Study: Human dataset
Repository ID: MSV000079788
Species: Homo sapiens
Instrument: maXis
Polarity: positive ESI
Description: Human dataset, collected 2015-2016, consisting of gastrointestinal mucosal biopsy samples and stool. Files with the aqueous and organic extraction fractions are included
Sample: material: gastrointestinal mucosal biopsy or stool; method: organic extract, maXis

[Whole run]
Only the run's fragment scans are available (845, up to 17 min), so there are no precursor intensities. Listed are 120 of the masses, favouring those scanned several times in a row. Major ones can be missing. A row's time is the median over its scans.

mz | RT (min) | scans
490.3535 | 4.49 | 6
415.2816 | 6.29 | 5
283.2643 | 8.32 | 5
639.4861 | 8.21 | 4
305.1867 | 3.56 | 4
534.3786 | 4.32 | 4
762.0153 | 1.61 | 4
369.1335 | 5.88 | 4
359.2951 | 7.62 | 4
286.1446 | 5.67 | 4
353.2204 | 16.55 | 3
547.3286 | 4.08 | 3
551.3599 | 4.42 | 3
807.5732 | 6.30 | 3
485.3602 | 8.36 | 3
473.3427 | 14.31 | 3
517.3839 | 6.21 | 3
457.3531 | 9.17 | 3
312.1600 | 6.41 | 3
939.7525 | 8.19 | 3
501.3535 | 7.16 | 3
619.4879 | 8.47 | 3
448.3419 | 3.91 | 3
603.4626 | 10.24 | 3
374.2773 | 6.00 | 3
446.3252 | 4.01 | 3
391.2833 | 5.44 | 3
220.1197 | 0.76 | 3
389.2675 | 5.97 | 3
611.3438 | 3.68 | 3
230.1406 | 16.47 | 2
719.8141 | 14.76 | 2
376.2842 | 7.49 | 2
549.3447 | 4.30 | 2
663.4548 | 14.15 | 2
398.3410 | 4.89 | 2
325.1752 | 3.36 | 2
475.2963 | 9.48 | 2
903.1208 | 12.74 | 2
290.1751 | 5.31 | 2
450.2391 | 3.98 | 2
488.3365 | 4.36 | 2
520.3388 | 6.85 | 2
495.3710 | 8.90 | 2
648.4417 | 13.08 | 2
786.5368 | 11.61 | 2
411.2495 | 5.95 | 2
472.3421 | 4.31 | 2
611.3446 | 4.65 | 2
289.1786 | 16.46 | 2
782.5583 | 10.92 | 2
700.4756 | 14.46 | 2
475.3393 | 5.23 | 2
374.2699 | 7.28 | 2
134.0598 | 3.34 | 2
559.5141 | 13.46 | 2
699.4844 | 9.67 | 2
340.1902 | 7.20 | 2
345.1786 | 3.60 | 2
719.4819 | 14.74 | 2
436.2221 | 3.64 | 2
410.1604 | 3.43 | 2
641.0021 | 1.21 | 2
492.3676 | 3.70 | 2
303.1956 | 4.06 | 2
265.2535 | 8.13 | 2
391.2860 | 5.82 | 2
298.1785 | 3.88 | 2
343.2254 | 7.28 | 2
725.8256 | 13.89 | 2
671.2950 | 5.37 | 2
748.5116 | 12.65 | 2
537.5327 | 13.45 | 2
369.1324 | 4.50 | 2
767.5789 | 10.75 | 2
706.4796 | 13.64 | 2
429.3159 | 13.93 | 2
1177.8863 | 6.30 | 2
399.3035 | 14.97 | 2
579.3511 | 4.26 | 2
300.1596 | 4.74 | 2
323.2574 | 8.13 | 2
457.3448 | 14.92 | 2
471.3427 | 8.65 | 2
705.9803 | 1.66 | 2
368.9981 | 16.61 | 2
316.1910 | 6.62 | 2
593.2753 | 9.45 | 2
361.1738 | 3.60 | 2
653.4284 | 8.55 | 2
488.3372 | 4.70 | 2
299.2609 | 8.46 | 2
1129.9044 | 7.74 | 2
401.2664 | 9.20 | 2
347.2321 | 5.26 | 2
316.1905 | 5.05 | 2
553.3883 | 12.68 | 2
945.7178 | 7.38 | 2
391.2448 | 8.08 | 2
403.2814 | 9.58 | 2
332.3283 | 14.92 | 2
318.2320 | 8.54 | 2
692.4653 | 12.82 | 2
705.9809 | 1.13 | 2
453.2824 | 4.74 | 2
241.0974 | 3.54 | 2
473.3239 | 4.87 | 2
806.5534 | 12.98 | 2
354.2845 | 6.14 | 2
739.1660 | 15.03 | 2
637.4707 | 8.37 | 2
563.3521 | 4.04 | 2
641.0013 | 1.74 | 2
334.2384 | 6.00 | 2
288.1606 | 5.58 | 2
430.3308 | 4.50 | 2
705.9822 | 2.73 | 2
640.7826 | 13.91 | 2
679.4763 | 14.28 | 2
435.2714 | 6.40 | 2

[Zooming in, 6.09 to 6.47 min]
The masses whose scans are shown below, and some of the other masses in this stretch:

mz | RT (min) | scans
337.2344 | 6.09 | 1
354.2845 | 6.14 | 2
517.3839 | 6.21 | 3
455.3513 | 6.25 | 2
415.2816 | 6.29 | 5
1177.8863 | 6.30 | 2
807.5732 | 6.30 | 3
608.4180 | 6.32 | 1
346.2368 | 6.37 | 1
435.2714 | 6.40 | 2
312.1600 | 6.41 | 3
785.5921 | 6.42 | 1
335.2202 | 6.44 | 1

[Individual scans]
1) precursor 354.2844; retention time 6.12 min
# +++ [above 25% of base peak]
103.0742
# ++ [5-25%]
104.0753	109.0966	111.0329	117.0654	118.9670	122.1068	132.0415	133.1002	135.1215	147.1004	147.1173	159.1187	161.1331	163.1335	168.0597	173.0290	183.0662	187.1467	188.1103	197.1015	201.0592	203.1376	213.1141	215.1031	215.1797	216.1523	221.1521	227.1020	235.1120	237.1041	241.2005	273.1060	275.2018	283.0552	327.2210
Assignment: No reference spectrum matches. No confident formula. Low-mass fragments fit 147.1173 C11H15+.

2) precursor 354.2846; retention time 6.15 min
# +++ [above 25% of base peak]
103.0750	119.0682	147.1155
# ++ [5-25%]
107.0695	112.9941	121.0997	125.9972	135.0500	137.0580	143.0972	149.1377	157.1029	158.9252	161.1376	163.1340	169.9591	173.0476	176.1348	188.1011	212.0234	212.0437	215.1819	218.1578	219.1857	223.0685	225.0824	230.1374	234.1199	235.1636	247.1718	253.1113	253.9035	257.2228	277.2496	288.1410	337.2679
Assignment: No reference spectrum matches. No confident formula. Low-mass fragments fit 107.0695 C4H11O3+.

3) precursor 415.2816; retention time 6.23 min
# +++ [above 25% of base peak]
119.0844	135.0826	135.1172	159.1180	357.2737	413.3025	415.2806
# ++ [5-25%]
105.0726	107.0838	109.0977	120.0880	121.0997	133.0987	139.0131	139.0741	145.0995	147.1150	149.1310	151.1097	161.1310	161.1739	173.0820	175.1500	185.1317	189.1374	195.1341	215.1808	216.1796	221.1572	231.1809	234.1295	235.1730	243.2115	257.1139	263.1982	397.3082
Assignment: C24H40NaO4+; most likely C24H40O4 as [M+Na]+. No structure assigned. Likely class: Steroids and steroid derivatives.
Assigned peaks: m/z 135.1172 C10H15+; m/z 151.1097 C8H16NaO+; m/z 159.1180 C12H15+; m/z 173.0820 C8H13O4+; m/z 195.1341 C10H20NaO2+; m/z 215.1808 C16H23+; m/z 243.2115 C18H27+; m/z 257.1139 C14H18NaO3+; m/z 357.2737 C22H38NaO2+ (C2H2O2 lost); m/z 415.2806 C24H40NaO4+ precursor
Chance of each structure for C24H40O4 [M+Na]+: Deoxycholic acid, CC(CCC(=O)O)C1CCC2C3CCC4CC(O)CCC4(C)C3CC(O)C12C, p=11%; not listed, p=89%

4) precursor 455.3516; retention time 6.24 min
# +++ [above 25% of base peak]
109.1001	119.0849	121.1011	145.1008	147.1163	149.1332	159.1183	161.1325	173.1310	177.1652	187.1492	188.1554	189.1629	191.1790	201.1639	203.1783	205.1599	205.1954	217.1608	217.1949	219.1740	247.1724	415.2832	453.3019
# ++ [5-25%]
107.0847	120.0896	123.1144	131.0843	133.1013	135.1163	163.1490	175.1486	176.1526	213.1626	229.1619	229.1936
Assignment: Ion formula C30H47O3+; adduct and structure open. Likely class: Prenol lipids.
Assigned peaks: m/z 107.0847 C8H11+; m/z 109.1001 C8H13+; m/z 119.0849 C9H11+; m/z 121.1011 C9H13+; m/z 131.0843 C10H11+; m/z 133.1013 C10H13+; m/z 135.1163 C10H15+; m/z 145.1008 C11H13+; m/z 147.1163 C11H15+; m/z 149.1332 C11H17+; m/z 159.1183 C12H15+; m/z 161.1325 C12H17+; m/z 163.1490 C12H19+; m/z 173.1310 C13H17+; m/z 175.1486 C13H19+; m/z 177.1652 C13H21+; m/z 187.1492 C14H19+; m/z 189.1629 C14H21+; m/z 191.1790 C14H23+; m/z 201.1639 C15H21+; m/z 203.1783 C15H23+; m/z 205.1599 C14H21O+; m/z 205.1954 C15H25+; m/z 213.1626 C16H21+; m/z 217.1949 C16H25+; m/z 219.1740 C15H23O+; m/z 229.1936 C17H25+
Chance of each structure for C30H46O3 [M+H]+: Abruslactone A, CC12CC(OC1=O)C1(C)CCC3(C)C(=CCC4C5(C)CCC(O)C(C)(C)C5CCC43C)C1C2, p=6%; 3-Hydroxy-11-ursen-28,13-olide, CC1CCC23CCC4(C)C5(C)CCC6C(C)(C)C(O)CCC6(C)C5C=CC4(OC2=O)C3C1C, p=6%; Micromeric acid, C=C1CCC2(C(=O)O)CCC3(C)C(=CCC4C5(C)CCC(O)C(C)(C)C5CCC43C)C2C1C, p=4%; Betulonic acid, C=C(C)C1CCC2(C(=O)O)CCC3(C)C(CCC4C5(C)CCC(=O)C(C)(C)C5CCC43C)C12, p=3%; not listed, p=81%

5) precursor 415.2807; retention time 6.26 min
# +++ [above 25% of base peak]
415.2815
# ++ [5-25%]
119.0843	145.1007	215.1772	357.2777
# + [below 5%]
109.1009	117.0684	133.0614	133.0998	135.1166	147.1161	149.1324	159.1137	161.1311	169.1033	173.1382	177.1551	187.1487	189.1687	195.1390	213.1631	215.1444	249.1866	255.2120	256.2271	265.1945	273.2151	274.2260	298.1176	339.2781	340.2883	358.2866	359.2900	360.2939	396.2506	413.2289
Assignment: Tentative composition C24H40NaO4+. Likely class: Steroids and steroid derivatives.
Assigned peaks: m/z 109.1009 C8H13+; m/z 133.0614 C7H10NaO+; m/z 135.1166 C10H15+; m/z 145.1007 C11H13+; m/z 147.1161 C11H15+; m/z 149.1324 C11H17+; m/z 187.1487 C14H19+; m/z 195.1390 C12H19O2+; m/z 215.1444 C15H19O+; m/z 249.1866 C16H25O2+; m/z 255.2120 C19H27+; m/z 359.2900 C22H40NaO2+ (C2O2 lost); m/z 415.2815 C24H40NaO4+ precursor
Chance of each structure for C24H40O4 [M+Na]+: Deoxycholic acid, CC(CCC(=O)O)C1CCC2C3CCC4CC(O)CCC4(C)C3CC(O)C12C, p=7%; ChenoDeoxyCholic acid, CC(CCC(=O)O)C1CCC2C3C(O)CC4CC(O)CCC4(C)C3CCC12C, p=4%; not listed, p=89%

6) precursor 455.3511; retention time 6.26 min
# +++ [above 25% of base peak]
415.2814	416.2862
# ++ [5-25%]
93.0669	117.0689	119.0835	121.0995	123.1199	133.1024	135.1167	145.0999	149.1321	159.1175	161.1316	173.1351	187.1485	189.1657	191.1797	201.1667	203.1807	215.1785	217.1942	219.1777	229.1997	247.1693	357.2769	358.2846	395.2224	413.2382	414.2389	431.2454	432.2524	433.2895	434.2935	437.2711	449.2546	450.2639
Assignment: Ion formula C30H47O3+; adduct and structure open. This scan alone may not settle the call. Some main peaks are unassigned, so the spectrum may be mixed.

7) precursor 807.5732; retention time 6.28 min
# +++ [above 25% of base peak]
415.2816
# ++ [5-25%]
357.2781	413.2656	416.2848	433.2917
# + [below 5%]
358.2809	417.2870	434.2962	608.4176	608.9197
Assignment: Appears at about the same time as scan 3, and the two masses fit one molecule, C24H40O4, as [M+Na]+ there and [2M+Na]+ here. That would make the ion C48H80NaO8+.

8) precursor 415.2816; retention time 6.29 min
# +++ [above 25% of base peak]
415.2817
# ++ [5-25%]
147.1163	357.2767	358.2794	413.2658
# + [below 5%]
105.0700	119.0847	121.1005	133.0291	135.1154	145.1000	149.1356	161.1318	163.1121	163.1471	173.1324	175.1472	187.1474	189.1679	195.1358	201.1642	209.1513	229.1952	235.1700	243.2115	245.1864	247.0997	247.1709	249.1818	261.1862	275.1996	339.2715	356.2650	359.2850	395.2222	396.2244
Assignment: Level 3: C24H40O4 | [M+Na]+ | ChenoDeoxyCholic acid or isomer | CC(CCC(=O)O)C1CCC2C3C(O)CC4CC(O)CCC4(C)C3CCC12C Alternative with the same formula: Isodeoxycholic acid (CC(CCC(=O)O)C1CCC2C3C(O)CC4CCCCC4(C)C3CC(O)C12C).
Assigned peaks: m/z 105.0700 C8H9+; m/z 119.0847 C9H11+; m/z 121.1005 C9H13+; m/z 147.1163 C11H15+; m/z 161.1318 C12H17+; m/z 173.1324 C13H17+; m/z 201.1642 C15H21+; m/z 229.1952 C17H25+; m/z 243.2115 C18H27+; m/z 247.1709 C16H23O2+; m/z 249.1818 C14H26NaO2+; m/z 261.1862 C17H25O2+; m/z 415.2817 C24H40NaO4+ precursor

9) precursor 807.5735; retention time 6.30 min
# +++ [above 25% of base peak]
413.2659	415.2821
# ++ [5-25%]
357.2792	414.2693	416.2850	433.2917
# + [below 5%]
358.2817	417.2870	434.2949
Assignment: Appears at about the same time as scan 8, and the two masses fit one molecule, C24H40O4, as [M+Na]+ there and [2M+Na]+ here. That would make the ion C48H80NaO8+.

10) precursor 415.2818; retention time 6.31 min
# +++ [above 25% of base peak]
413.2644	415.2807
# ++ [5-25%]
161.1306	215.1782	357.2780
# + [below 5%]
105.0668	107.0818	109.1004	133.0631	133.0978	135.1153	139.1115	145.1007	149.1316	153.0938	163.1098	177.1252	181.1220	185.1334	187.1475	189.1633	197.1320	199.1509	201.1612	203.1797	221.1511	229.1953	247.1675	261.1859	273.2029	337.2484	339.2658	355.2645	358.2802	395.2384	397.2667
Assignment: Ion formula C24H40NaO4+; adduct and structure open.

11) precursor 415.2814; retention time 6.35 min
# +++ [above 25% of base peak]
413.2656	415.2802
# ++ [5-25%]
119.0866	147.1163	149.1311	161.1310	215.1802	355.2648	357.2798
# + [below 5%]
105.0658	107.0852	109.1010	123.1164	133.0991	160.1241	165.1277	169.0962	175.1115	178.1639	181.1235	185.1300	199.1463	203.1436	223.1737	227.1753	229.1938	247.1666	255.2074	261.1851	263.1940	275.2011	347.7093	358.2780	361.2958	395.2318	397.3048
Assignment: Ion formula C24H40NaO4+; adduct and structure open. Likely class: Steroids and steroid derivatives.
Assigned peaks: m/z 107.0852 C8H11+; m/z 109.1010 C8H13+; m/z 119.0866 C9H11+; m/z 123.1164 C9H15+; m/z 147.1163 C11H15+; m/z 165.1277 C11H17O+; m/z 175.1115 C12H15O+; m/z 181.1235 C11H17O2+; m/z 203.1436 C14H19O+; m/z 215.1802 C16H23+; m/z 261.1851 C17H25O2+; m/z 275.2011 C18H27O2+; m/z 355.2648 C24H35O2+; m/z 357.2798 C24H37O2+; m/z 415.2802 C24H40NaO4+ precursor

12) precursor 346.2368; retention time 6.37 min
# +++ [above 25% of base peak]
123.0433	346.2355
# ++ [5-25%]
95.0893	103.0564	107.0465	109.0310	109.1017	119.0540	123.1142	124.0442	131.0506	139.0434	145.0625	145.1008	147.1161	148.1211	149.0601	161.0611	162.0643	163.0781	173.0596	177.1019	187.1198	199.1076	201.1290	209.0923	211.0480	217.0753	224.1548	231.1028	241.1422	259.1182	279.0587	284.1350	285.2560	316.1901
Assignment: Tentative composition C21H32NO3+.
Assigned peaks: m/z 109.1017 C8H13+; m/z 123.0433 C7H7O2+; m/z 131.0506 C9H7O+; m/z 145.1008 C11H13+; m/z 147.1161 C11H15+; m/z 149.0601 C9H9O2+; m/z 161.0611 C10H9O2+; m/z 173.0596 C11H9O2+; m/z 201.1290 C14H17O+; m/z 231.1028 C14H15O3+; m/z 316.1901 C19H26NO3+ (C2H6 lost); m/z 346.2355 C21H32NO3+ precursor

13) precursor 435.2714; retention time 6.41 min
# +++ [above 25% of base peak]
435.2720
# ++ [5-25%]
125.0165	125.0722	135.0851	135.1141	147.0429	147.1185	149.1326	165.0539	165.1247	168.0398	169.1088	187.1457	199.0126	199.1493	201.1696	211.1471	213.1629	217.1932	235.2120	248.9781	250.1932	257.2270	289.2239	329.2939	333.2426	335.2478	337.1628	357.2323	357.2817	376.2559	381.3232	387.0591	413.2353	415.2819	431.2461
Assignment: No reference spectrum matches. No confident formula. Low-mass fragments fit 149.1326 C11H17+, 125.0722 C6H9N2O+.

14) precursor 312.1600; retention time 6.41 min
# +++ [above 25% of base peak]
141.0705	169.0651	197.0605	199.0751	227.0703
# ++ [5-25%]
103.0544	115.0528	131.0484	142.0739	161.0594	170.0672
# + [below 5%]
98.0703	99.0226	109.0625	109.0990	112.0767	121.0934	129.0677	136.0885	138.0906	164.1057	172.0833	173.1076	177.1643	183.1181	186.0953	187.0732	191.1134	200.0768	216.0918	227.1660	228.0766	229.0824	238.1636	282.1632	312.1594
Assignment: Ion formula C19H22NO3+; adduct and structure open. Likely class: Benzodioxoles.
Assigned peaks: m/z 103.0544 C8H7+; m/z 112.0767 C6H10NO+; m/z 115.0528 C9H7+; m/z 131.0484 C9H7O+; m/z 141.0705 C11H9+; m/z 161.0594 C10H9O2+; m/z 169.0651 C12H9O+; m/z 183.1181 C14H15+; m/z 197.0605 C13H9O2+; m/z 199.0751 C13H11O2+; m/z 227.0703 C14H11O3+ (C5H11N lost); m/z 312.1594 C19H22NO3+ precursor

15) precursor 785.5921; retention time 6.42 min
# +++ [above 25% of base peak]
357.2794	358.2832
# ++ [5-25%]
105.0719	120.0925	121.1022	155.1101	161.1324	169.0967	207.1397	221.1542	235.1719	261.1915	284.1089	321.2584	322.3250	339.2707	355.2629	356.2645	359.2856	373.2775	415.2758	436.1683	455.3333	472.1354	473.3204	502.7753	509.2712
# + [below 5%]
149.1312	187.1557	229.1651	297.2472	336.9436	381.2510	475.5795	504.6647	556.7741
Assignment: Ion formula C48H81O8+; adduct and structure open.
Assigned peaks: m/z 121.1022 C9H13+; m/z 149.1312 C11H17+; m/z 161.1324 C12H17+; m/z 207.1397 C13H19O2+; m/z 221.1542 C14H21O2+; m/z 321.2584 C24H33+; m/z 339.2707 C24H35O+; m/z 355.2629 C24H35O2+; m/z 357.2794 C24H37O2+; m/z 381.2510 C18H37O8+; m/z 455.3333 C26H47O6+

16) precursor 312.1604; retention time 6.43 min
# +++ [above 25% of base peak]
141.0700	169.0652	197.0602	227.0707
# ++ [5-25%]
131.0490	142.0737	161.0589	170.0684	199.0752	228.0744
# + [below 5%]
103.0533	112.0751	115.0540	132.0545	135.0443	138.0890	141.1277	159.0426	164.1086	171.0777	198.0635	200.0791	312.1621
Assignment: Ion formula C19H22NO3+; adduct and structure open. Likely class: Benzodioxoles.
Assigned peaks: m/z 103.0533 C8H7+; m/z 112.0751 C6H10NO+; m/z 131.0490 C9H7O+; m/z 141.0700 C11H9+; m/z 141.1277 C9H17O+; m/z 161.0589 C10H9O2+; m/z 169.0652 C12H9O+; m/z 197.0602 C13H9O2+; m/z 199.0752 C13H11O2+; m/z 227.0707 C14H11O3+ (C5H11N lost); m/z 312.1621 C19H22NO3+ precursor

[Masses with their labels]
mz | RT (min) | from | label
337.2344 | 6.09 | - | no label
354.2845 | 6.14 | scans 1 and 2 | no label
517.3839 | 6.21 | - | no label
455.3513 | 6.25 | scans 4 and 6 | C30H47O3+
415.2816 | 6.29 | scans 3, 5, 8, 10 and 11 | tentatively ChenoDeoxyCholic acid or an isomer, C24H40O4 [M+Na]+
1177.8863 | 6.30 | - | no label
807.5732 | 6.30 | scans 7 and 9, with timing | probably [2M+Na]+ of the molecule that gives 415.2816 (tentatively ChenoDeoxyCholic acid or an isomer)
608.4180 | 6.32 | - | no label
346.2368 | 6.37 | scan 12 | tentatively C21H32NO3+
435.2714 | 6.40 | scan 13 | no label
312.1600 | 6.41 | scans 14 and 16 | C19H22NO3+
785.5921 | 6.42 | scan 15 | C48H81O8+
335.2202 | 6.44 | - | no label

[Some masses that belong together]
- At 6.29 min, 2 masses probably come from one molecule, tentatively ChenoDeoxyCholic acid or an isomer (C24H40O4): 415.2816 [M+Na]+ and 807.5732 [2M+Na]+.